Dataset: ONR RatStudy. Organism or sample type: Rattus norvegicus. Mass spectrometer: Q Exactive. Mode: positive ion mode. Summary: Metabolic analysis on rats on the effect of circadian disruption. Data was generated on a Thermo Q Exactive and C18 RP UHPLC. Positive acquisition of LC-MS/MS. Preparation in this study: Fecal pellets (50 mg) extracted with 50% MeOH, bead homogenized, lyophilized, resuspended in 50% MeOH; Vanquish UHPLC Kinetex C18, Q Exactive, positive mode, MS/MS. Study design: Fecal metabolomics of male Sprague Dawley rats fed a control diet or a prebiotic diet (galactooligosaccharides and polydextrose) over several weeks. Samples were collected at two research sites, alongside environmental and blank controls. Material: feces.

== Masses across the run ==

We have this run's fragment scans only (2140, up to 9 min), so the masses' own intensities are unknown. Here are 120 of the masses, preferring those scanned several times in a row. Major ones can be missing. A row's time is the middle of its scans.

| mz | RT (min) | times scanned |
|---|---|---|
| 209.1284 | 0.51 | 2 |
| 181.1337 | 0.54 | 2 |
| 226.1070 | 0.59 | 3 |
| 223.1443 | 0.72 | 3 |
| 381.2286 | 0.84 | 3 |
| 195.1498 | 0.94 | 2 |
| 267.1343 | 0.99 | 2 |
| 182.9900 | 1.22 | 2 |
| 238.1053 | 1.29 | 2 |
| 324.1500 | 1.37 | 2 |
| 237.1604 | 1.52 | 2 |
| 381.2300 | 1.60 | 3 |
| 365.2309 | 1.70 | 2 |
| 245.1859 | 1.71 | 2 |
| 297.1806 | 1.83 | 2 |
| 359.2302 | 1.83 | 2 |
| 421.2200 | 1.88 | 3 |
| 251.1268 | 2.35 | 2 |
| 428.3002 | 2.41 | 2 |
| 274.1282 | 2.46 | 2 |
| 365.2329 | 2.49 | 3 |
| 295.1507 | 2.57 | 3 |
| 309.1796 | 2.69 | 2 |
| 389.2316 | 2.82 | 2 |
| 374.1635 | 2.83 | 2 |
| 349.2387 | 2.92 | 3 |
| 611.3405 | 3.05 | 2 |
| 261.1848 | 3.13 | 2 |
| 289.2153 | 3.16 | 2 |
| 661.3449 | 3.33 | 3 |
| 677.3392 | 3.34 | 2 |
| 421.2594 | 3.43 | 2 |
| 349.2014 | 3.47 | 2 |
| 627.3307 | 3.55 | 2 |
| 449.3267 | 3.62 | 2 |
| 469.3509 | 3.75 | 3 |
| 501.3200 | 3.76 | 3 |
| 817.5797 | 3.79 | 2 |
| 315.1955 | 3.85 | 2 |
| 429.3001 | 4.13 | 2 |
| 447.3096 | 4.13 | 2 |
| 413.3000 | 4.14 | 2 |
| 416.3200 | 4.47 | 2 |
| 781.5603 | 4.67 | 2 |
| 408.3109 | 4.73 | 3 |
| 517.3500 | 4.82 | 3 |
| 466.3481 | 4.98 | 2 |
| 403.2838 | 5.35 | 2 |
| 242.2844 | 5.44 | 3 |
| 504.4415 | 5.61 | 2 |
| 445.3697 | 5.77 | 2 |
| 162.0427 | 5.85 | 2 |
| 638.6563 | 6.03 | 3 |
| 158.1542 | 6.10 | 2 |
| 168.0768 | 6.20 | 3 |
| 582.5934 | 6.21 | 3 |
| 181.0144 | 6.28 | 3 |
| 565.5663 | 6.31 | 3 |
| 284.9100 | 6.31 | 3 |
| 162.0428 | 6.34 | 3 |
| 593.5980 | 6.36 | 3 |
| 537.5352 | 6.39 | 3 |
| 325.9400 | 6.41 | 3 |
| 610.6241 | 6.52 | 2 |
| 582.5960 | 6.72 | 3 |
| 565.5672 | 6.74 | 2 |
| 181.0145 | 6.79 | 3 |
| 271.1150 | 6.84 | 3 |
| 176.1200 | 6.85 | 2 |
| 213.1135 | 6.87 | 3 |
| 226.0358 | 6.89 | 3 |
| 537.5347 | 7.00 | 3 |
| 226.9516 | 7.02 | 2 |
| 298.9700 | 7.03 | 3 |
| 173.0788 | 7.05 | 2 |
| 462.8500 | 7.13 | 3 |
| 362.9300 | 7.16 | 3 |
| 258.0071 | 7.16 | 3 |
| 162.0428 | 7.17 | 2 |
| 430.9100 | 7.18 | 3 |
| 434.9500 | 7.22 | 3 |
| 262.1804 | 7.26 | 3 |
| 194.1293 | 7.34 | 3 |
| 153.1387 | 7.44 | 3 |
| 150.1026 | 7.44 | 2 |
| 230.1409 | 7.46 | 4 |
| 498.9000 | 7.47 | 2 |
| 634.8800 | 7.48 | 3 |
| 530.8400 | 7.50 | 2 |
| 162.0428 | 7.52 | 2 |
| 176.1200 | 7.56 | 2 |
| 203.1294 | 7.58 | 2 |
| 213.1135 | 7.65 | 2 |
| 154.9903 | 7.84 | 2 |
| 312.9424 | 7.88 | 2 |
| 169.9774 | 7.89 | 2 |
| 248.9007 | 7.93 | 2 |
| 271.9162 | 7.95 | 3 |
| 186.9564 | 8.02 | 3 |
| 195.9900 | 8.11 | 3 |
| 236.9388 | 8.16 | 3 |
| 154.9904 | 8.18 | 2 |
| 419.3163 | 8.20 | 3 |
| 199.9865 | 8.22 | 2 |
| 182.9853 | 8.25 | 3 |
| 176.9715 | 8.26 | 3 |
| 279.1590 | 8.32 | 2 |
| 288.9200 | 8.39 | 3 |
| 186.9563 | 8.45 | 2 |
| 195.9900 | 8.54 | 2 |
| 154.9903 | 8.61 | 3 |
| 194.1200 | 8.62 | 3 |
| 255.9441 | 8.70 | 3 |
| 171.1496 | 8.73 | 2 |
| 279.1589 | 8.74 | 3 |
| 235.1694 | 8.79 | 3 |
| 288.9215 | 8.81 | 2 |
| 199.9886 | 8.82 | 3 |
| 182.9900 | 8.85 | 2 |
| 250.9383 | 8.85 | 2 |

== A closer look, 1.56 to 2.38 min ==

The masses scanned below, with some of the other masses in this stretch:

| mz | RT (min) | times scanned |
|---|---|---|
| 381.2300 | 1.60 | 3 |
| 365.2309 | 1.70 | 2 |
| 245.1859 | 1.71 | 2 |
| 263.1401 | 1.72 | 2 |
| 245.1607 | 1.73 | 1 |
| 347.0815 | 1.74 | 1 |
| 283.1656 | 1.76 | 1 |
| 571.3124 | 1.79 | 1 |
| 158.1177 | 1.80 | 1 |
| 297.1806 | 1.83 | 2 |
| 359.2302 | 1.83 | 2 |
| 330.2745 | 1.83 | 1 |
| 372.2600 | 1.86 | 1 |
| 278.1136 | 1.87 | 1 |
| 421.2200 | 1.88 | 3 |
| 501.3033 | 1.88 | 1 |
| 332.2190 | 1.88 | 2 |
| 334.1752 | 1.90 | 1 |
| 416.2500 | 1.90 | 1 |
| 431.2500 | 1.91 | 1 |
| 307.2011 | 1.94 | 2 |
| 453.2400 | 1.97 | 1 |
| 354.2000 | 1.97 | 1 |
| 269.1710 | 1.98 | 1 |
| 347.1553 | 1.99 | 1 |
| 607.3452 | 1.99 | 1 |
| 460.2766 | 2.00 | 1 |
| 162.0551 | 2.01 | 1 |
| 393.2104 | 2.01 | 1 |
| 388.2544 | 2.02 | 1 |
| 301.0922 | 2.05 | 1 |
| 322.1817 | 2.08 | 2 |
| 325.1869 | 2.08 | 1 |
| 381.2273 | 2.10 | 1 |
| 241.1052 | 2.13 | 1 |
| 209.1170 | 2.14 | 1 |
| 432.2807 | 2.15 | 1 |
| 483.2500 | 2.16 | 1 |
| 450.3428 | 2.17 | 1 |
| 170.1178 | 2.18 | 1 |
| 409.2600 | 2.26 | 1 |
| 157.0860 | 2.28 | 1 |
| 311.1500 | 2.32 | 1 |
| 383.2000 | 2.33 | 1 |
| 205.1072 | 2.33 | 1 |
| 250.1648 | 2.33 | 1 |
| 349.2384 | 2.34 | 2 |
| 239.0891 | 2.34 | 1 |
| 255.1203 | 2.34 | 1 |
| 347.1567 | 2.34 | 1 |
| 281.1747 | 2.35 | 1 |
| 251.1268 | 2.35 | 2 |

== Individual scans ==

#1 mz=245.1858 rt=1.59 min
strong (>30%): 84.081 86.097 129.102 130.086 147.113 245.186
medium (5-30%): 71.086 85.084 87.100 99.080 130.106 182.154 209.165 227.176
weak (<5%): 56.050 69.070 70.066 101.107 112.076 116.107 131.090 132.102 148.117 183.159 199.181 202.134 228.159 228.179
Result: [M+H]+ of C12H24N2O3; best candidate, uncertain: 6-amino-2-(hexanoylamino)hexanoic acid, CCCCCC(=O)NC(CCCCN)C(=O)O. Likely class: Carboxylic acids and derivatives.
Peak assignments:
- 69.070 C5H9+
- 71.086 C5H11+
- 84.081 C5H10N+
- 86.097 C5H12N+
- 99.080 C6H11O+
- 129.102 C6H13N2O+
- 130.086 C6H12NO2+
- 147.113 C6H15N2O2+
- 182.154 C11H20NO+
- 209.165 C12H21N2O+
- 227.176 C12H23N2O2+
- 245.186 C12H25N2O3+ precursor
Possible structures for C12H24N2O3 [M+H]+ (probability):
- 6-amino-2-(hexanoylamino)hexanoic acid, CCCCCC(=O)NC(CCCCN)C(=O)O (62%)
- 2-amino-6-(hexanoylamino)hexanoic acid, CCCCCC(=O)NCCCCC(N)C(=O)O (5%)
- not listed (33%)

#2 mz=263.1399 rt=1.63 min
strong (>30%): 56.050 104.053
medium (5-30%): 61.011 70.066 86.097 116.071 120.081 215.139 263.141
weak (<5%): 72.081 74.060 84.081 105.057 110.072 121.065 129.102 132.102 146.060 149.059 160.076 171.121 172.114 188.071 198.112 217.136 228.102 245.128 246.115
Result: Tentative composition C14H19N2O3+. This scan alone may not settle the call. Much of the strong signal is not assigned to this ion.

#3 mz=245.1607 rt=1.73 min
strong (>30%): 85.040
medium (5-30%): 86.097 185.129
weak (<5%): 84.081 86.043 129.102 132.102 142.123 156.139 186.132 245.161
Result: Tentative composition C10H21N4O3+. This spectrum alone may not be enough to confirm it.
Peak assignments:
- 85.040 C3H5N2O+
- 86.097 C5H12N+
- 185.129 C9H17N2O2+
- 245.161 C10H21N4O3+ precursor

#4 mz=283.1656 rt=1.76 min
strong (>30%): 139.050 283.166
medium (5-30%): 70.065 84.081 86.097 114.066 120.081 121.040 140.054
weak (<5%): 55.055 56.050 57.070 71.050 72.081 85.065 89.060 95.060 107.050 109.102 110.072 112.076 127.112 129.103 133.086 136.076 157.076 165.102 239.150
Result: Tentative composition C14H23N2O4+. Another ion of the same compound would help confirm this.
Peak assignments:
- 57.070 C4H9+
- 70.065 C4H8N+
- 84.081 C5H10N+
- 86.097 C5H12N+
- 120.081 C8H10N+
- 121.040 C6H5N2O+
- 127.112 C8H15O+
- 139.050 C6H7N2O2+
- 283.166 C14H23N2O4+ precursor

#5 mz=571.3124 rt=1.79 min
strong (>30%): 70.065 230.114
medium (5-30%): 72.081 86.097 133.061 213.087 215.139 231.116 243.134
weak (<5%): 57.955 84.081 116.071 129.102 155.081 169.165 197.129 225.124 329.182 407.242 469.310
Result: Small ions: 86.097 C5H12N+, 72.081 C4H10N+, 70.065 C4H8N+. No confident formula. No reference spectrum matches.

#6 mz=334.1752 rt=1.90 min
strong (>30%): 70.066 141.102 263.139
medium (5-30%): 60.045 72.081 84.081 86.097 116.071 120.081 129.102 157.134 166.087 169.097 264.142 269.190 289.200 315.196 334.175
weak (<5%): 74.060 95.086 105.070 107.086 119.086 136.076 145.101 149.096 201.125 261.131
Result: Likely Ala-Pro-Phe, CC(N)C(=O)N1CCCC1C(=O)NC(Cc1ccccc1)C(=O)O or a close isomer (C17H23N3O4, [M+H]+). Likely class: Polypeptides.
Peak assignments:
- 60.045 C2H6NO+
- 70.066 C4H8N+
- 72.081 C4H10N+
- 84.081 C5H10N+
- 86.097 C5H12N+
- 95.086 C7H11+
- 105.070 C8H9+
- 116.071 C5H10NO2+
- 119.086 C9H11+
- 120.081 C8H10N+
- 129.102 C6H13N2O+
- 136.076 C8H10NO+
- 141.102 C7H13N2O+
- 145.101 C11H13+
- 157.134 C8H17N2O+
- 166.087 C9H12NO2+
- 169.097 C8H13N2O2+
- 201.125 C9H17N2O3+
- 263.139 C14H19N2O3+
- 334.175 C17H24N3O4+ precursor

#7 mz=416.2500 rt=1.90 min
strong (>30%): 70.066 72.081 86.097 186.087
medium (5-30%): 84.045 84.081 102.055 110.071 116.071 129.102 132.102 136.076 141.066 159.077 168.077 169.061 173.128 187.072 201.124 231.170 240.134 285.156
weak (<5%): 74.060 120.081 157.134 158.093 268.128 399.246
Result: C18H34N5O6+; most likely C18H33N5O6 as [M+H]+. No structure assigned.
Peak assignments:
- 70.066 C4H8N+
- 72.081 C4H10N+
- 74.060 C3H8NO+
- 84.045 C4H6NO+
- 84.081 C5H10N+
- 86.097 C5H12N+
- 102.055 C4H8NO2+
- 110.071 C5H8N3+
- 116.071 C5H10NO2+
- 120.081 C8H10N+
- 129.102 C6H13N2O+
- 132.102 C6H14NO2+
- 136.076 C8H10NO+
- 141.066 C6H9N2O2+
- 157.134 C8H17N2O+
- 158.093 C6H12N3O2+
- 159.077 C6H11N2O3+
- 168.077 C7H10N3O2+
- 169.061 C7H9N2O3+
- 173.128 C8H17N2O2+
- 186.087 C7H12N3O3+
- 187.072 C7H11N2O4+
- 201.124 C9H17N2O3+
- 231.170 C11H23N2O3+
- 240.134 C11H18N3O3+
- 268.128 C12H18N3O4+
- 285.156 C12H21N4O4+

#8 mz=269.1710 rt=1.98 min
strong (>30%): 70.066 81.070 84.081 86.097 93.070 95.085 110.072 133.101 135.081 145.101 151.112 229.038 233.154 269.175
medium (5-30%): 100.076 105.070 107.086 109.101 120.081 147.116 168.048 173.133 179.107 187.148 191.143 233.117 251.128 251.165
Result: Small ions: 86.097 C5H12N+. No confident formula. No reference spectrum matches.

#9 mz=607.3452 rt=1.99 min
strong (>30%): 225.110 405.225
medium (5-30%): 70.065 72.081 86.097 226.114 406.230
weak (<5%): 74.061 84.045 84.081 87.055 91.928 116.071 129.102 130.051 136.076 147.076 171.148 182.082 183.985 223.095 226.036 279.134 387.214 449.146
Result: Small ions: 86.097 C5H12N+, 72.081 C4H10N+, 70.065 C4H8N+. No confident formula. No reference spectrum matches.

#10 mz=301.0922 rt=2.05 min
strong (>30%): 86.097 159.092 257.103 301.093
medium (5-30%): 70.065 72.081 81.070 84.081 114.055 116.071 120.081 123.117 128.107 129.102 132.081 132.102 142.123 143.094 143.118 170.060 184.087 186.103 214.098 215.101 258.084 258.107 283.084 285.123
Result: Losses from the precursor: CO2 to 257.103. Small ions: 132.081 C9H10N+, 120.081 C8H10N+, 116.071 C5H10NO2+, 114.055 C5H8NO2+, 86.097 C5H12N+, 84.081 C5H10N+, 81.070 C6H9+, 72.081 C4H10N+, 70.065 C4H8N+. Tentative formulas, best first: C14H13N4O4+, score 0.09. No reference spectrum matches.

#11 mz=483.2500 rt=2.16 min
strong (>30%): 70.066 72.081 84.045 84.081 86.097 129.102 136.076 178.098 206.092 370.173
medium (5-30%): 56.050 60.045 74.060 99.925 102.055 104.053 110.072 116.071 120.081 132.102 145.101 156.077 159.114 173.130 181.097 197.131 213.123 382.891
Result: Small ions: 145.101 C11H13+, 120.081 C8H10N+, 116.071 C5H10NO2+, 102.055 C4H8NO2+, 86.097 C5H12N+, 84.081 C5H10N+, 84.045 C4H6NO+, 74.060 C3H8NO+, 72.081 C4H10N+, 70.066 C4H8N+, 60.045 C2H6NO+, 56.050 C3H6N+. No confident formula. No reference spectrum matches.

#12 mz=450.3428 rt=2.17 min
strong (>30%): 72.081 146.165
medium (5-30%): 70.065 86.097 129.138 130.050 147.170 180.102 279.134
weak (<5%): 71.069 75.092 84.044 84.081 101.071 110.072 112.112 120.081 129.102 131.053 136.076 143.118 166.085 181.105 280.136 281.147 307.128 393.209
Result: Small ions: 146.165 C7H20N3+, 130.050 C5H8NO3+, 129.138 C7H17N2+, 86.097 C5H12N+, 72.081 C4H10N+, 70.065 C4H8N+. No confident formula. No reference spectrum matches.

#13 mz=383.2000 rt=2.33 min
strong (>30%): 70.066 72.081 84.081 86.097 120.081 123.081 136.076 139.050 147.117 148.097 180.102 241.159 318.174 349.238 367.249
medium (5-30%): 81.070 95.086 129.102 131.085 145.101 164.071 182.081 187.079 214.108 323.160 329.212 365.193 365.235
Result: Small ions: 148.097 C6H14NO3+, 147.117 C11H15+, 145.101 C11H13+, 139.050 C6H7N2O2+, 131.085 C10H11+, 120.081 C8H10N+, 95.086 C7H11+, 86.097 C5H12N+, 84.081 C5H10N+, 81.070 C6H9+, 72.081 C4H10N+, 70.066 C4H8N+. Tentative formulas, best first: C19H31N2O4S+, score 0.44. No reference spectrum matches.

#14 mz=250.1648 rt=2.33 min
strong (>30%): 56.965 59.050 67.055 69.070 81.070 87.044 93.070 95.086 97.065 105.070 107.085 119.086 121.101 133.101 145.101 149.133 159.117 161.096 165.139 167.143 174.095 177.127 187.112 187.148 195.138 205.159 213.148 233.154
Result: Tentative composition C11H24NO5+. Another ion of the same compound would help confirm this.
Peak assignments:
- 59.050 C3H7O+
- 67.055 C5H7+
- 69.070 C5H9+
- 81.070 C6H9+
- 87.044 C4H7O2+
- 93.070 C7H9+
- 95.086 C7H11+
- 97.065 C6H9O+
- 105.070 C8H9+
- 107.085 C8H11+
- 119.086 C9H11+
- 121.101 C9H13+
- 133.101 C10H13+
- 161.096 C11H13O+

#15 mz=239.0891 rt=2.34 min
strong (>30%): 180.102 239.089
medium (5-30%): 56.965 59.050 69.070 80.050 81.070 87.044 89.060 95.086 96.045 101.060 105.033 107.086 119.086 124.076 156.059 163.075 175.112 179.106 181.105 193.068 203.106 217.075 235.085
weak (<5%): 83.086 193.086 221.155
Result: Tentative composition C10H16NaO5+.

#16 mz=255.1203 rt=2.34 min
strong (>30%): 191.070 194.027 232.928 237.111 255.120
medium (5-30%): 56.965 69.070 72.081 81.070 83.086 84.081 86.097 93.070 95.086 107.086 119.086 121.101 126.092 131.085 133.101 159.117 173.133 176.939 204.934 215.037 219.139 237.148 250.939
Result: Losses from the precursor: H2O to 237.111. Small ions: 131.085 C10H11+, 119.086 C9H11+, 95.086 C7H11+, 93.070 C7H9+, 86.097 C5H12N+, 84.081 C5H10N+, 83.086 C6H11+, 81.070 C6H9+, 72.081 C4H10N+, 69.070 C5H9+. No confident formula. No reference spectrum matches.

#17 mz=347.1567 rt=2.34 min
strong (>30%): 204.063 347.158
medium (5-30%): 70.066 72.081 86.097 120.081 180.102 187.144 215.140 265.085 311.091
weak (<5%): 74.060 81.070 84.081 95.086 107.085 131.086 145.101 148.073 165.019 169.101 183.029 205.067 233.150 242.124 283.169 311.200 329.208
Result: Small ions: 169.101 C13H13+, 145.101 C11H13+, 131.086 C10H11+, 120.081 C8H10N+, 107.085 C8H11+, 95.086 C7H11+, 86.097 C5H12N+, 84.081 C5H10N+, 81.070 C6H9+, 74.060 C3H8NO+, 72.081 C4H10N+, 70.066 C4H8N+. No confident formula. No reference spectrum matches.

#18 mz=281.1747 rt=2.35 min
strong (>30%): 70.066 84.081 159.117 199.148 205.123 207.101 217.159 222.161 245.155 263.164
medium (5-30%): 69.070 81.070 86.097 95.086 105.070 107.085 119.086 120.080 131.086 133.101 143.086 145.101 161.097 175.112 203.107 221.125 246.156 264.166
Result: Losses from the precursor: H2O to 263.164, 2 H2O to 245.155, CH2O2 + H2O to 217.159. Small ions: 159.117 C12H15+, 145.101 C11H13+, 133.101 C10H13+, 131.086 C10H11+, 120.080 C8H10N+, 119.086 C9H11+, 107.085 C8H11+, 105.070 C8H9+, 95.086 C7H11+, 86.097 C5H12N+, 84.081 C5H10N+, 81.070 C6H9+, 70.066 C4H8N+, 69.070 C5H9+. No confident formula. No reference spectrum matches.

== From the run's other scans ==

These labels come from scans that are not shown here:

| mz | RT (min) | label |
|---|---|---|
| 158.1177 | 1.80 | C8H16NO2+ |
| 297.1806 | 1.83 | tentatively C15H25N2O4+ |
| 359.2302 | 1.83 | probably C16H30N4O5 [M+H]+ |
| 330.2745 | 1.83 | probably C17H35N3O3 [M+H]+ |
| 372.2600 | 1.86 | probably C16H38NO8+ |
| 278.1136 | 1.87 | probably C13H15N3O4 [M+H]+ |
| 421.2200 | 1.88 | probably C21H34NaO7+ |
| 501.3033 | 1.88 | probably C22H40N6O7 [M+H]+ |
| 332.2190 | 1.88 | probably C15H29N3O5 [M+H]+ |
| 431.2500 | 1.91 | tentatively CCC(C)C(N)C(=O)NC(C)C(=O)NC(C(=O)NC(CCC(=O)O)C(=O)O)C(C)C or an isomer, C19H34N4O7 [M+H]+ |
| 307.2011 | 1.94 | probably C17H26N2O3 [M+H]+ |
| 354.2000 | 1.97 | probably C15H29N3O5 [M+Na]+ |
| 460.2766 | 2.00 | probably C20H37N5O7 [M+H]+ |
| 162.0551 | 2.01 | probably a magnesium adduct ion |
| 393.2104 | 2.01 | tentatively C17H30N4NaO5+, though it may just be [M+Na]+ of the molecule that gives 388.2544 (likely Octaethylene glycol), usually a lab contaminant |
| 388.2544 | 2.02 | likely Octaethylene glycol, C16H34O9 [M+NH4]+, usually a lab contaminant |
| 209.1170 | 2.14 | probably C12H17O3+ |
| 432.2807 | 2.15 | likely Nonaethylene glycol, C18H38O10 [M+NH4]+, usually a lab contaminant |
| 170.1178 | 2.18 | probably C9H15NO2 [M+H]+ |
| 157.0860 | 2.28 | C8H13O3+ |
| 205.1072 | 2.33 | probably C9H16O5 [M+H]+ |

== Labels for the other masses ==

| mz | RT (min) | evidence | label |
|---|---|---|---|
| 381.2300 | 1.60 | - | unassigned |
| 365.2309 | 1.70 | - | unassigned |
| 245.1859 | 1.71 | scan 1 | tentatively 6-amino-2-(hexanoylamino)hexanoic acid, C12H24N2O3 [M+H]+ |
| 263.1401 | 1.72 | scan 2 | tentatively C14H19N2O3+ (the spectrum may be mixed) |
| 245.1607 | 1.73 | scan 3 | tentatively C10H21N4O3+ |
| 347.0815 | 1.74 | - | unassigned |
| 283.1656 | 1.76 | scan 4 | tentatively C14H23N2O4+ |
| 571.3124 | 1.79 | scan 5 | unassigned |
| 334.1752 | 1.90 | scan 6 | likely Ala-Pro-Phe or an isomer, C17H23N3O4 [M+H]+ |
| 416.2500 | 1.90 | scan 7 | probably C18H33N5O6 [M+H]+ |
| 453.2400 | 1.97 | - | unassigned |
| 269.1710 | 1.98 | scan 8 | unassigned |
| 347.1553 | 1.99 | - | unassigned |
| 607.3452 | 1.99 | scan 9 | unassigned |
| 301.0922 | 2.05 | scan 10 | unassigned |
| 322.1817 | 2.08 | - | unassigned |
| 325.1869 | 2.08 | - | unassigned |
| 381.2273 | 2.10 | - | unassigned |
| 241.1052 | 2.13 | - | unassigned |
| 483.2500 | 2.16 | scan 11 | unassigned |
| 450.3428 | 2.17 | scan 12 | unassigned |
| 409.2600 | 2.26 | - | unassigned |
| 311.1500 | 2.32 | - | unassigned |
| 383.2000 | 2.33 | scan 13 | unassigned |
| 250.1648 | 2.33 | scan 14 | tentatively C11H24NO5+ |
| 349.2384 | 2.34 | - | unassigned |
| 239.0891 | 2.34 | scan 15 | tentatively C10H16NaO5+ |
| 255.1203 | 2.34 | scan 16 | unassigned |
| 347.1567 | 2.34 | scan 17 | unassigned |
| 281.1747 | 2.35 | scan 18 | unassigned |
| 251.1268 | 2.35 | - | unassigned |